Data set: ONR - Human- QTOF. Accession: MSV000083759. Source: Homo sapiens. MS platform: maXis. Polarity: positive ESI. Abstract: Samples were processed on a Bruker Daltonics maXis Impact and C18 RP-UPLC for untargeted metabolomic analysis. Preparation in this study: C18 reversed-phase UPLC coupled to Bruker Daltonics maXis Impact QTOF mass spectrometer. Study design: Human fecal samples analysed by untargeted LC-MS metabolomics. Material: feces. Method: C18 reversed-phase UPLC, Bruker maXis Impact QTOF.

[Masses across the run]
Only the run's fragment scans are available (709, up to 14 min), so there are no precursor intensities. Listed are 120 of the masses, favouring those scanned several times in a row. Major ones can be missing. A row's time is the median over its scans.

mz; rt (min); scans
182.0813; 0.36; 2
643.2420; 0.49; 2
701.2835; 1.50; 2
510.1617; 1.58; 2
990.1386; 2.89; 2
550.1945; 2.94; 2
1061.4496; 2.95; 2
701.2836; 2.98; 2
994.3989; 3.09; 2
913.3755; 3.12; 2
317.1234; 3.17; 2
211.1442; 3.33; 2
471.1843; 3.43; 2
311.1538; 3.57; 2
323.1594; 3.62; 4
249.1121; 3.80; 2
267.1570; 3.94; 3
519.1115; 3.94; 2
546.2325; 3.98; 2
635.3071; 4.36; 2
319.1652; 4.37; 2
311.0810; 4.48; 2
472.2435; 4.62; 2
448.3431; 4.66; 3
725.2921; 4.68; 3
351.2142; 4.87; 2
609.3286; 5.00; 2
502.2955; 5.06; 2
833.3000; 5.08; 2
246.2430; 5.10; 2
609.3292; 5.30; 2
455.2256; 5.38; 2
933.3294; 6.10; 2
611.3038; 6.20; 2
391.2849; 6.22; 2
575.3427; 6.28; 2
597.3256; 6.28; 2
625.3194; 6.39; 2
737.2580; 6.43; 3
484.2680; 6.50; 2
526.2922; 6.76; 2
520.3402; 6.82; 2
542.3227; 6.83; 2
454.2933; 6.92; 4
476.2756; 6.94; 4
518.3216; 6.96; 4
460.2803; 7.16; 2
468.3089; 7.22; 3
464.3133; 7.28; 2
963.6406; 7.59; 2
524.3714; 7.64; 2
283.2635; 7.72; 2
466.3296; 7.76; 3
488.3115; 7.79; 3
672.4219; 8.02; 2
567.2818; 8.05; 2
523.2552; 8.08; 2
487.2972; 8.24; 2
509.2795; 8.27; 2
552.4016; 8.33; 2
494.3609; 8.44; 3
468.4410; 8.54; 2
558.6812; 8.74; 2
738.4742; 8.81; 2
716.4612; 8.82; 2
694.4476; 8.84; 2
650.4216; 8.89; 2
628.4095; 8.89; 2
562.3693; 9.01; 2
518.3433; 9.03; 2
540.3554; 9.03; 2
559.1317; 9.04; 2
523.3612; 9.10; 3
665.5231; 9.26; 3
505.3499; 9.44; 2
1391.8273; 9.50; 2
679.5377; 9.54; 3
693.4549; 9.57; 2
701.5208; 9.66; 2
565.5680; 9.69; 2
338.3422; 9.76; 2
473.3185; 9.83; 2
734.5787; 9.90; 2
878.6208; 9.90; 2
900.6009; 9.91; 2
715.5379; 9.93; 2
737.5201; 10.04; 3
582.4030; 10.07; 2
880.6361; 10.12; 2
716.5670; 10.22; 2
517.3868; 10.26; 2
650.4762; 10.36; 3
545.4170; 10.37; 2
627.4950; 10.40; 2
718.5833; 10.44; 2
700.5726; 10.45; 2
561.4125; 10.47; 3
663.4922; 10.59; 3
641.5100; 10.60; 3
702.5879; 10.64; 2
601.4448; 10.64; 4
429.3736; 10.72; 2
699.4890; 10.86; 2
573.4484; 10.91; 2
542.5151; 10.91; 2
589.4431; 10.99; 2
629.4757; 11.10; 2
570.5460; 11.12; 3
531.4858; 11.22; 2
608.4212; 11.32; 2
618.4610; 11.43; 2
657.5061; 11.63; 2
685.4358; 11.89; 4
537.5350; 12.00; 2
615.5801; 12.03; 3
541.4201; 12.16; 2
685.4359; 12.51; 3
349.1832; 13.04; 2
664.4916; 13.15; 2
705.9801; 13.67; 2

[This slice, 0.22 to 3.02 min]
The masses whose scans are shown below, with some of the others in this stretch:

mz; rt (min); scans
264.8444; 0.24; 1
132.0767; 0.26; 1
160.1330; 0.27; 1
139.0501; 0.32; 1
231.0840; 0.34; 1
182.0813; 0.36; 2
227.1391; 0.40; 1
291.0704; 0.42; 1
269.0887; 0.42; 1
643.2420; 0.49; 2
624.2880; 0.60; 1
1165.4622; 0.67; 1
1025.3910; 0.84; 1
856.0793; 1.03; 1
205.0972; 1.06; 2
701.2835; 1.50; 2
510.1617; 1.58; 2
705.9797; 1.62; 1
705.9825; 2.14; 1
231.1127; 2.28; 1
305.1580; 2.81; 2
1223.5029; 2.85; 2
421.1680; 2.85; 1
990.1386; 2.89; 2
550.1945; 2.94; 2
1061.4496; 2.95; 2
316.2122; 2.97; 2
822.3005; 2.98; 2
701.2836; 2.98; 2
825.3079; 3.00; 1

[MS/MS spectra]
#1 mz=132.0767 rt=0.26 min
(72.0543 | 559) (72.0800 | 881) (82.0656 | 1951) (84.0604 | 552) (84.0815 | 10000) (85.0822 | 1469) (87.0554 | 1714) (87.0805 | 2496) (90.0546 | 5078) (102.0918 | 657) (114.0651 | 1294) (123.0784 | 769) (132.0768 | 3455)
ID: Tentative composition C4H10N3O2+.

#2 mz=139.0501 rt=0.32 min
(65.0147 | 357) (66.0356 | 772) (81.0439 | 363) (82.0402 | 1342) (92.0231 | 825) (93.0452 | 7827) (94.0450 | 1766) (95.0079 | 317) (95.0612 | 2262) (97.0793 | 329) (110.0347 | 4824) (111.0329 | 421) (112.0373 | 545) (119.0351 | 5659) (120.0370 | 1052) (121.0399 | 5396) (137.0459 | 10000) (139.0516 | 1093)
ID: [M+H]+ of C6H6N2O2, probably Urocanic acid, O=C(O)C=Cc1cnc[nH]1.

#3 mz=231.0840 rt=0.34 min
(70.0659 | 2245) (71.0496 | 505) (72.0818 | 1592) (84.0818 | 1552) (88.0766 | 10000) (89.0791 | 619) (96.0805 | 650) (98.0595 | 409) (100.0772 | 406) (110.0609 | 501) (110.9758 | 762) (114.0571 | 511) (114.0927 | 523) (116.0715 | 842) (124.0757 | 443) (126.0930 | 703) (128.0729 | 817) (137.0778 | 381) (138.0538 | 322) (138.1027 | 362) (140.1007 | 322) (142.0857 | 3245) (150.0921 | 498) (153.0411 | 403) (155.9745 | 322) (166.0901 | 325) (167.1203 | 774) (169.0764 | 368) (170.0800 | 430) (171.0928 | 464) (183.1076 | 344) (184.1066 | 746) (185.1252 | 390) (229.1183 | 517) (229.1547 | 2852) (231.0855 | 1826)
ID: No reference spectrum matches. No formula scored well. Small ions: 96.0805 C6H10N+, 71.0496 C4H7O+.

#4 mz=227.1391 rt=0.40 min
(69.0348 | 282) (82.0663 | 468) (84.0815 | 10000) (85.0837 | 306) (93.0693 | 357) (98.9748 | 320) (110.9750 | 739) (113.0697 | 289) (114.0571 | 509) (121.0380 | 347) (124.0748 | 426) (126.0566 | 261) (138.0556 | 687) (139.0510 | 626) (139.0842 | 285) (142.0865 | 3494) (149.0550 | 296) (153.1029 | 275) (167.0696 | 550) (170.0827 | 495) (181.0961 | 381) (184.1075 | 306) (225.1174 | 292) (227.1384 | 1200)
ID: C11H19N2O3+; most likely C11H18N2O3 as [M+H]+. No structure assigned.
Peak formulas, by exact mass: 227.1384: C11H19N2O3+ precursor; 167.0696: C9H11O3+ (loss of C2H8N2); 142.0865: C7H12NO2+ (loss of C4H7NO); 139.0510: C6H7N2O2+ (loss of C5H12O); 138.0556: C7H8NO2+ (loss of C4H11NO); 124.0748: C7H10NO+; 84.0815: C5H10N+

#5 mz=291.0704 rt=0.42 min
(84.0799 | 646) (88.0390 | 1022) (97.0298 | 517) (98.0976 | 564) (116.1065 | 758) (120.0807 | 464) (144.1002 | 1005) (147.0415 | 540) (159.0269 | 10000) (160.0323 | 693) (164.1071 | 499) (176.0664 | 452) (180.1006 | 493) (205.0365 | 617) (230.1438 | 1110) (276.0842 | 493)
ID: [M+Na]+ of C10H12N4O5, probably Inosine, O=c1nc[nH]c2c1ncn2C1OC(CO)C(O)C1O. Another ion of the same compound would help confirm this.
Peak formulas, by exact mass: 205.0365: C8H5N4O3+; 176.0664: C5H10N3O4+; 147.0415: C7H8NaO2+; 120.0807: C8H10N+; 88.0390: C3H6NO2+; 84.0799: C5H10N+

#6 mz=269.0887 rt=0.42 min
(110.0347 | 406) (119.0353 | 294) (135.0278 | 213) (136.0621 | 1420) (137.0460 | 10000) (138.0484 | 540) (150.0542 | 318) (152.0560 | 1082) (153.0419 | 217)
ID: Comes out with scan 5, and the two masses fit one molecule, C10H12N4O5, as [M+Na]+ there and [M+H]+ here. [M+H]+ of C10H12N4O5, probably Inosine, O=c1nc[nH]c2c1ncn2C1OC(CO)C(O)C1O.
Peak formulas, by exact mass: 152.0560: C4H10NO5+; 137.0460: C5H5N4O+ (piece *n1cnc2c(=O)nc[nH]c21); 110.0347: C4H4N3O+
Possible structures for C10H12N4O5 [M+H]+ (probability): Inosine, O=c1nc[nH]c2c1ncn2C1OC(CO)C(O)C1O, p=89%; something else, p=11%

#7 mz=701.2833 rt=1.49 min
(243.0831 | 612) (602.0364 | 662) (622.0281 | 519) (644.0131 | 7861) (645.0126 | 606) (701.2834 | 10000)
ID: Tentative composition C27H50NaO19+. Another ion of the same compound would help confirm this.

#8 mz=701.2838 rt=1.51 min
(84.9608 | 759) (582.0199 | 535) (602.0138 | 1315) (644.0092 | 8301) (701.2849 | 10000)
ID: Tentative composition C27H50NaO19+. Another ion of the same compound would help confirm this.

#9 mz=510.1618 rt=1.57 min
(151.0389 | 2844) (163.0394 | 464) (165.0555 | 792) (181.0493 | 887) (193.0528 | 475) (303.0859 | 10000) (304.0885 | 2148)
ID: C23H28NO12+; most likely C23H24O12 as [M+NH4]+. No structure assigned.
Peak formulas, by exact mass: 303.0859: C16H15O6+; 181.0493: C9H9O4+; 165.0555: C9H9O3+; 163.0394: C9H7O3+; 151.0389: C8H7O3+

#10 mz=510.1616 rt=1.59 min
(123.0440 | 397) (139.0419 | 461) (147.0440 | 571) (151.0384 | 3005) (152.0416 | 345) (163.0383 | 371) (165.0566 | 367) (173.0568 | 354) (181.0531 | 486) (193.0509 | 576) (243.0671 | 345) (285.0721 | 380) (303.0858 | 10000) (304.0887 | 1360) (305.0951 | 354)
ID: C23H28NO12+; most likely C23H24O12 as [M+NH4]+. No structure assigned.
Peak formulas, by exact mass: 303.0858: C16H15O6+; 151.0384: C8H7O3+; 147.0440: C9H7O2+

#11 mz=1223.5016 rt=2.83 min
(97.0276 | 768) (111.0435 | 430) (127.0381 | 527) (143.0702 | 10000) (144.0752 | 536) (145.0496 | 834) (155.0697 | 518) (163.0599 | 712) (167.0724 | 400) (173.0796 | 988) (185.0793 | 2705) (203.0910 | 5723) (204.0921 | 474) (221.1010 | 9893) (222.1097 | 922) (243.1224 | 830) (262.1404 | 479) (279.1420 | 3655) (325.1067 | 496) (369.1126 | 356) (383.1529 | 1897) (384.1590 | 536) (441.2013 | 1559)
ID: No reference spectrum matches. No formula scored well. Small ions: 145.0496 C6H9O4+, 143.0702 C7H11O3+.

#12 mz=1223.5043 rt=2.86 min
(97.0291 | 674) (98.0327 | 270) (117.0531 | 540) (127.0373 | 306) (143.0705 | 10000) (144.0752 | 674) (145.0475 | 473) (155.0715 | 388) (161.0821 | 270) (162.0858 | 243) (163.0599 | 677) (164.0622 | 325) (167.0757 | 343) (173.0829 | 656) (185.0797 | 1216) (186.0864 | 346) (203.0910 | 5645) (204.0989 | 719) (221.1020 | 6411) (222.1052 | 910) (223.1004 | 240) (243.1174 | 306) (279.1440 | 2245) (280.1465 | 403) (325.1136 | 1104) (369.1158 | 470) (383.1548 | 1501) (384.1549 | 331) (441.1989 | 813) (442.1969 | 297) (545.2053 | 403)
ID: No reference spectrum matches. No formula scored well. Small ions: 143.0705 C7H11O3+, 97.0291 C5H5O2+.

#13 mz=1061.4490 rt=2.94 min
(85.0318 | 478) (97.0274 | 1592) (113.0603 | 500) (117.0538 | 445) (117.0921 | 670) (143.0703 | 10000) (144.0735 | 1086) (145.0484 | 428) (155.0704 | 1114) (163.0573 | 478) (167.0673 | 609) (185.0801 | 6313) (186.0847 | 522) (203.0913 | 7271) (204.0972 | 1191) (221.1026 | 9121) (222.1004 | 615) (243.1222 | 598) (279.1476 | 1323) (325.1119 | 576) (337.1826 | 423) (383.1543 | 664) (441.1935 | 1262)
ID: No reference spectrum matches. No formula scored well. Small ions: 155.0704 C8H11O3+, 143.0703 C7H11O3+.

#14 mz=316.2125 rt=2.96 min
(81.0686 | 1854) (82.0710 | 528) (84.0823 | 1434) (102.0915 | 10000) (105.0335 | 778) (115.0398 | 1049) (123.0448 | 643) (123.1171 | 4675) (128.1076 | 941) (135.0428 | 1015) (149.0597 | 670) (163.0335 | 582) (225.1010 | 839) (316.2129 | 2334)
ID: C16H30NO5+; most likely C16H29NO5 as [M+H]+. No structure assigned. Likely class: Fatty Acyls.
Peak formulas, by exact mass: 316.2129: C16H30NO5+ precursor; 149.0597: C9H9O2+; 128.1076: C7H14NO+; 123.1171: C9H15+; 123.0448: C7H7O2+; 115.0398: C5H7O3+; 105.0335: C7H5O+; 102.0915: C5H12NO+
Possible structures for C16H29NO5 [M+H]+ (probability): COC(=O)CCC(=O)OCCN1C(C)(C)CC(O)CC1(C)C, p=21%; COC(=O)CCC(=O)OC1CC(C)(C)N(CCO)C(C)(C)C1 (in silico), p=6%; something else, p=73%

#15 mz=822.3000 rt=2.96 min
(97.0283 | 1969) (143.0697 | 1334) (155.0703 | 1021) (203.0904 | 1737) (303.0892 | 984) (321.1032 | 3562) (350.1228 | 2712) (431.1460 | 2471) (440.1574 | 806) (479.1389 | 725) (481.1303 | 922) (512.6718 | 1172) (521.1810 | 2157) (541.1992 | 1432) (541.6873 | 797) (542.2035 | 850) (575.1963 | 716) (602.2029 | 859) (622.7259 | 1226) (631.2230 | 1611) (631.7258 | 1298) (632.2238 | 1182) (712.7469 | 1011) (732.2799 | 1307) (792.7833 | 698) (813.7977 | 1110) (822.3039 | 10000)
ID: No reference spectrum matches. No formula scored well. Small ions: 155.0703 C8H11O3+, 97.0283 C5H5O2+.

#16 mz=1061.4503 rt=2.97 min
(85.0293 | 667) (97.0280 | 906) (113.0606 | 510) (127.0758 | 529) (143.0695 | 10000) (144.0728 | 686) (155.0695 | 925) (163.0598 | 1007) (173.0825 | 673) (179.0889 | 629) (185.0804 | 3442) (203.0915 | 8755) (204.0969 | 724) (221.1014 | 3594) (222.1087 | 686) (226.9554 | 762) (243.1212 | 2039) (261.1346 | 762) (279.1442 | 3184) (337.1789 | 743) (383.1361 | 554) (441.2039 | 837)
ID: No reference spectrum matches. No formula scored well. Small ions: 173.0825 C9H9N4+, 127.0758 C7H11O2+.

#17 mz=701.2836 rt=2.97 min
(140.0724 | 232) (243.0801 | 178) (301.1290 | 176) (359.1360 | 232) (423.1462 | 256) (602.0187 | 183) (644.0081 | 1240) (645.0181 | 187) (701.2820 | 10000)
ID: Tentative composition C27H50NaO19+. Another ion of the same compound would help confirm this.

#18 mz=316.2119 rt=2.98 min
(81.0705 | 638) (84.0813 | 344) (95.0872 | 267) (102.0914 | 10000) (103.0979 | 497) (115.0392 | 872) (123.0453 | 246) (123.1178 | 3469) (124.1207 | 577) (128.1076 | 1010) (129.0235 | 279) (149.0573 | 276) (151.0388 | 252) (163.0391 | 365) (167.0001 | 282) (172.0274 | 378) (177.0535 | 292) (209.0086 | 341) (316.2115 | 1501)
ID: C16H30NO5+; most likely C16H29NO5 as [M+H]+. No structure assigned. This scan alone may not settle the call.
Peak formulas, by exact mass: 316.2115: C16H30NO5+ precursor; 128.1076: C7H14NO+; 123.1178: C9H15+; 115.0392: C5H7O3+; 102.0914: C5H12NO+; 81.0705: C6H9+
Possible structures for C16H29NO5 [M+H]+ (probability): COC(=O)CCC(=O)OCCN1C(C)(C)CC(O)CC1(C)C, p=17%; COC(=O)CCC(=O)OC1CC(C)(C)N(CCO)C(C)(C)C1 (in silico), p=4%; something else, p=79%

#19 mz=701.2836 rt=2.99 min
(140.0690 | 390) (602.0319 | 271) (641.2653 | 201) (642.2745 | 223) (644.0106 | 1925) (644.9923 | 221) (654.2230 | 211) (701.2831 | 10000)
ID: Tentative composition C27H50NaO19+. Another ion of the same compound would help confirm this.

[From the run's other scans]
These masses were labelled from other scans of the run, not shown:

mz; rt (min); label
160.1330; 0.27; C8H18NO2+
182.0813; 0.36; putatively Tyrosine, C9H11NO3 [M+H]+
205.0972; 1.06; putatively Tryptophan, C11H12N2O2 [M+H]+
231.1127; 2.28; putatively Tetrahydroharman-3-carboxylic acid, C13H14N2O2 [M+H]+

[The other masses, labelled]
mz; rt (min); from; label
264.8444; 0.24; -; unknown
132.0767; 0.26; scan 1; tentatively C4H10N3O2+
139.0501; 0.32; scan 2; likely Urocanic acid, C6H6N2O2 [M+H]+
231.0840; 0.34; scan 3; unknown
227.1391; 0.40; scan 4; probably C11H18N2O3 [M+H]+
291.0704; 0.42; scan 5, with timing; probably [M+Na]+ of the molecule that gives 269.0887 (likely Inosine)
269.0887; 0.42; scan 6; likely Inosine, C10H12N4O5 [M+H]+
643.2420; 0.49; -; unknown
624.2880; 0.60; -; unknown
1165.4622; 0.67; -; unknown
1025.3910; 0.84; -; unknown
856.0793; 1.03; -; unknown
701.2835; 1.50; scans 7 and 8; tentatively C27H50NaO19+
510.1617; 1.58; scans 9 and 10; probably C23H24O12 [M+NH4]+
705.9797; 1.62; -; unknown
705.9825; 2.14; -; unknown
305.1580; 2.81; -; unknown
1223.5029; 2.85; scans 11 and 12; unknown
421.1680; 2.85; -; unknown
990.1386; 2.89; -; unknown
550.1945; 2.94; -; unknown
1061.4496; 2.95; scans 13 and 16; unknown
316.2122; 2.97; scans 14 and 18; probably C16H29NO5 [M+H]+
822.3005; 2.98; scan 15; unknown
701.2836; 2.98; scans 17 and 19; tentatively C27H50NaO19+
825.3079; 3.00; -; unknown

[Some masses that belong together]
- At 0.42 min, 2 masses probably come from one molecule, likely Inosine (C10H12N4O5): 269.0887 [M+H]+ and 291.0704 [M+Na]+.